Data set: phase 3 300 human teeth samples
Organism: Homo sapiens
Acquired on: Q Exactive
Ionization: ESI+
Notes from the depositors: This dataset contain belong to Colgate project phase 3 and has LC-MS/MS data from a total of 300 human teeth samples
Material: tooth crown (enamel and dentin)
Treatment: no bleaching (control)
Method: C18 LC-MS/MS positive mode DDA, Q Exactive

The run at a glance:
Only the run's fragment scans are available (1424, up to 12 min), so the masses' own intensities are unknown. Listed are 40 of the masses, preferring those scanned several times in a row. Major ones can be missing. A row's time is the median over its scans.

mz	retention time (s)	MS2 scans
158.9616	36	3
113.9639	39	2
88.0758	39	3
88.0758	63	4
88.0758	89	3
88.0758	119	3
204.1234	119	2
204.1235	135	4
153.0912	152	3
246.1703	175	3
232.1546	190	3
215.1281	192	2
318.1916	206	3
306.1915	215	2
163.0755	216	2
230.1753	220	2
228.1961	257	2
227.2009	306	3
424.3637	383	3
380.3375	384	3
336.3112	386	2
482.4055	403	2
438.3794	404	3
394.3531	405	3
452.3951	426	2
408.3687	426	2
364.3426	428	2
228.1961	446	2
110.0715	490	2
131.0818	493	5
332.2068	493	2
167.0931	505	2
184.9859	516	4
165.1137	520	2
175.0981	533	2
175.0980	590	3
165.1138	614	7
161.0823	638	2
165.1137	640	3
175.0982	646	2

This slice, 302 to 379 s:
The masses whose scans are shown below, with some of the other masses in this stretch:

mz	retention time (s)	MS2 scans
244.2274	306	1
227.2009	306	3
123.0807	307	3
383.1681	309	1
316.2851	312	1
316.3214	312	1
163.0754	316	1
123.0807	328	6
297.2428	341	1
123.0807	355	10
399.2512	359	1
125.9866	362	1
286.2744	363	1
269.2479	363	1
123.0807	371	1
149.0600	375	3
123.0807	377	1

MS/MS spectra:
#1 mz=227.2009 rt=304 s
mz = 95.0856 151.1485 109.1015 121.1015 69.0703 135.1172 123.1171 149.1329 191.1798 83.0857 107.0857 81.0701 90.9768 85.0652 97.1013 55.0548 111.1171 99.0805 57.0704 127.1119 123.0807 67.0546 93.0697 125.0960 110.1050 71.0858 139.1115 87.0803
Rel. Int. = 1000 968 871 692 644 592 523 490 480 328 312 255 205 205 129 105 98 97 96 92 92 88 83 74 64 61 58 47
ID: The ion is C14H27O2+. Confidence 1.00.
Peak assignments: 55.0548 C4H7+ | 57.0704 C4H9+ | 67.0546 C5H7+ | 69.0703 C5H9+ | 71.0858 C5H11+ | 81.0701 C6H9+ | 83.0857 C6H11+ | 85.0652 C5H9O+ | 87.0803 C5H11O+ | 93.0697 C7H9+ | 95.0856 C7H11+ | 97.1013 C7H13+ | 99.0805 C6H11O+ | 107.0857 C8H11+ | 109.1015 C8H13+ | 111.1171 C8H15+ | 121.1015 C9H13+ | 123.0807 C8H11O+ | 123.1171 C9H15+ | 125.0960 C8H13O+ | 127.1119 C8H15O+ | 139.1115 C9H15O+ (C5H12O lost) | 149.1329 C11H17+ | 151.1485 C11H19+ (C3H8O2 lost) | 191.1798 C14H23+ (2 H2O lost)

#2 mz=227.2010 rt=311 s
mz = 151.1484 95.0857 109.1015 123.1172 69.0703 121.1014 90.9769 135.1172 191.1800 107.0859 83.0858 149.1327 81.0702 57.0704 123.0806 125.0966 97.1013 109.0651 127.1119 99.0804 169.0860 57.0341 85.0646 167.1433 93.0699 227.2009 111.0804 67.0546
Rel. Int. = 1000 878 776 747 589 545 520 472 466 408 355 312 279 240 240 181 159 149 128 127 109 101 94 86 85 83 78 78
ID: C14H27O2+; most likely C14H26O2 as [M+H]+. No structure assigned. Confidence 0.95.
Peak assignments: 57.0341 C3H5O+ | 57.0704 C4H9+ | 67.0546 C5H7+ | 69.0703 C5H9+ | 81.0702 C6H9+ | 83.0858 C6H11+ | 85.0646 C5H9O+ | 93.0699 C7H9+ | 95.0857 C7H11+ | 97.1013 C7H13+ | 99.0804 C6H11O+ | 107.0859 C8H11+ | 109.0651 C7H9O+ | 109.1015 C8H13+ | 111.0804 C7H11O+ | 121.1014 C9H13+ | 123.0806 C8H11O+ | 123.1172 C9H15+ | 125.0966 C8H13O+ | 127.1119 C8H15O+ | 149.1327 C11H17+ | 151.1484 C11H19+ (C3H8O2 lost) | 167.1433 C11H19O+ (C3H8O lost) | 191.1800 C14H23+ (2 H2O lost) | 227.2009 C14H27O2+ precursor

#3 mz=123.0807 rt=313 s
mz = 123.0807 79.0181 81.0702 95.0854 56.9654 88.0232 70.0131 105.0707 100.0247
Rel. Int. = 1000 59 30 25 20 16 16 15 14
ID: C8H11O+; most likely C8H10O as [M+H]+. No structure assigned. Confidence 0.96.
Peak assignments: 79.0181 C5H3O+ (C3H8 lost) | 81.0702 C6H9+ (C2H2O lost) | 95.0854 C7H11+ (CO lost) | 105.0707 C8H9+ (H2O lost) | 123.0807 C8H11O+ precursor

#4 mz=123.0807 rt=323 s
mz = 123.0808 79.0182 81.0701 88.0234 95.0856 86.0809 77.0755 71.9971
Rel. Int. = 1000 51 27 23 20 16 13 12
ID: C8H11O+; most likely C8H10O as [M+H]+. No structure assigned. Confidence 0.94.
Ranked candidates for C8H10O [M+H]+: 4-Ethylphenol, CCc1ccc(O)cc1, p=12% | 1-Phenylethanol, CC(O)c1ccccc1, p=5% | 2-Methylbenzyl alcohol, Cc1ccccc1CO, p=4% | 2,6-Xylenol, Cc1cccc(C)c1O, p=3% | none of these, p=76%
Peak assignments: 79.0182 C5H3O+ (C3H8 lost) | 81.0701 C6H9+ (C2H2O lost) | 95.0856 C7H11+ (CO lost) | 123.0808 C8H11O+ precursor

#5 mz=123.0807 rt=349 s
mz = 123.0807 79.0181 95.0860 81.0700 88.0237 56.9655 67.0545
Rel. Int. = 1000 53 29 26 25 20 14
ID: C8H11O+; most likely C8H10O as [M+H]+. No structure assigned. Confidence 0.94.
Peak assignments: 67.0545 C5H7+ (C3H4O lost) | 79.0181 C5H3O+ (C3H8 lost) | 81.0700 C6H9+ (C2H2O lost) | 95.0860 C7H11+ (CO lost) | 123.0807 C8H11O+ precursor

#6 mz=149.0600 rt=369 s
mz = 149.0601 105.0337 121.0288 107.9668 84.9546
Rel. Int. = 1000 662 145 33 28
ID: C9H9O2+; most likely C9H8O2 as [M+H]+. No structure assigned. Confidence 0.96.
Ranked candidates for C9H8O2 [M+H]+: Vinyl benzoate, C=COC(=O)c1ccccc1, p=38% | 2,4-benzodioxepine, C1=c2ccccc2=COCO1, p=5% | none of these, p=57%
Peak assignments: 105.0337 C7H5O+ (C2H4O lost) | 121.0288 C7H5O2+ (C2H4 lost) | 149.0601 C9H9O2+ precursor

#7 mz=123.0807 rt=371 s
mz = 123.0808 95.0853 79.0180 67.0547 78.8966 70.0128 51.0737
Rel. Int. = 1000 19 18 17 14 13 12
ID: C8H11O+; most likely C8H10O as [M+H]+. No structure assigned. Confidence 0.93.
Ranked candidates for C8H10O [M+H]+: 2-Phenylethanol, OCCc1ccccc1, p=15% | 2-Methylbenzyl alcohol, Cc1ccccc1CO, p=3% | none of these, p=82%
Peak assignments: 67.0547 C5H7+ (C3H4O lost) | 79.0180 C5H3O+ (C3H8 lost) | 95.0853 C7H11+ (CO lost) | 123.0808 C8H11O+ precursor

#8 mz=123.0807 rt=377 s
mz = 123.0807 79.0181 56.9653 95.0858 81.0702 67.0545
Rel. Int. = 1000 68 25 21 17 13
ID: C8H11O+; most likely C8H10O as [M+H]+. No structure assigned. Confidence 0.91.
Ranked candidates for C8H10O [M+H]+: 5-methylcyclohexa-1,3-diene-1-carbaldehyde, CC1C=CC=C(C=O)C1, p=10% | 4-Methylbenzyl alcohol, Cc1ccc(CO)cc1, p=5% | 7-methylidenebicyclo[2.2.1]heptan-2-one, C=C1C2CCC1C(=O)C2, p=5% | bicyclo[3.2.1]oct-2-en-8-one, O=C1C2C=CCC1CC2, p=3% | none of these, p=77%
Peak assignments: 67.0545 C5H7+ (C3H4O lost) | 79.0181 C5H3O+ (C3H8 lost) | 81.0702 C6H9+ (C2H2O lost) | 95.0858 C7H11+ (CO lost) | 123.0807 C8H11O+ precursor

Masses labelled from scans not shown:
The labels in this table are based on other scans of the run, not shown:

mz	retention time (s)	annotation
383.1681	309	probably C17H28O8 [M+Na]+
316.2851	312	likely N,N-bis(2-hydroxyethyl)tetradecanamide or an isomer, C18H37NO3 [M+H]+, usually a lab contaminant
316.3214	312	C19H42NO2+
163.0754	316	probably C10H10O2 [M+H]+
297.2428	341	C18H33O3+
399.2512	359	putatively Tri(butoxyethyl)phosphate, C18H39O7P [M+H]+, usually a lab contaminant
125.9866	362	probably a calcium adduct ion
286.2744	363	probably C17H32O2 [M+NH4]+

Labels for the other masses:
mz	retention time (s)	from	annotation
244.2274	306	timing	probably [M+NH4]+ of the molecule that gives 227.2009 (C14H26O2)
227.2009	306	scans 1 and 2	probably C14H26O2 [M+H]+
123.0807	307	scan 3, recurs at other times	probably C8H10O [M+H]+ (perhaps background, or a peak's tail)
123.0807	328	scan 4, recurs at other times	probably C8H10O [M+H]+ (perhaps background, or a peak's tail)
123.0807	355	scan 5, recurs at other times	probably C8H10O [M+H]+ (perhaps background, or a peak's tail)
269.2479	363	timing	probably [M+H]+ of the molecule that gives 286.2744 (C17H32O2)
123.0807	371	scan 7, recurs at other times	probably C8H10O [M+H]+ (perhaps background, or a peak's tail)
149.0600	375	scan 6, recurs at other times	probably C9H8O2 [M+H]+ (perhaps background, or a peak's tail)
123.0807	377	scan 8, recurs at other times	probably C8H10O [M+H]+ (perhaps background, or a peak's tail)

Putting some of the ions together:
- At 306 s, 2 masses probably come from one molecule, C14H26O2: 227.2009 [M+H]+ and 244.2274 [M+NH4]+.
- At 363 s, 2 masses probably come from one molecule, C17H32O2: 286.2744 [M+NH4]+ and 269.2479 [M+H]+.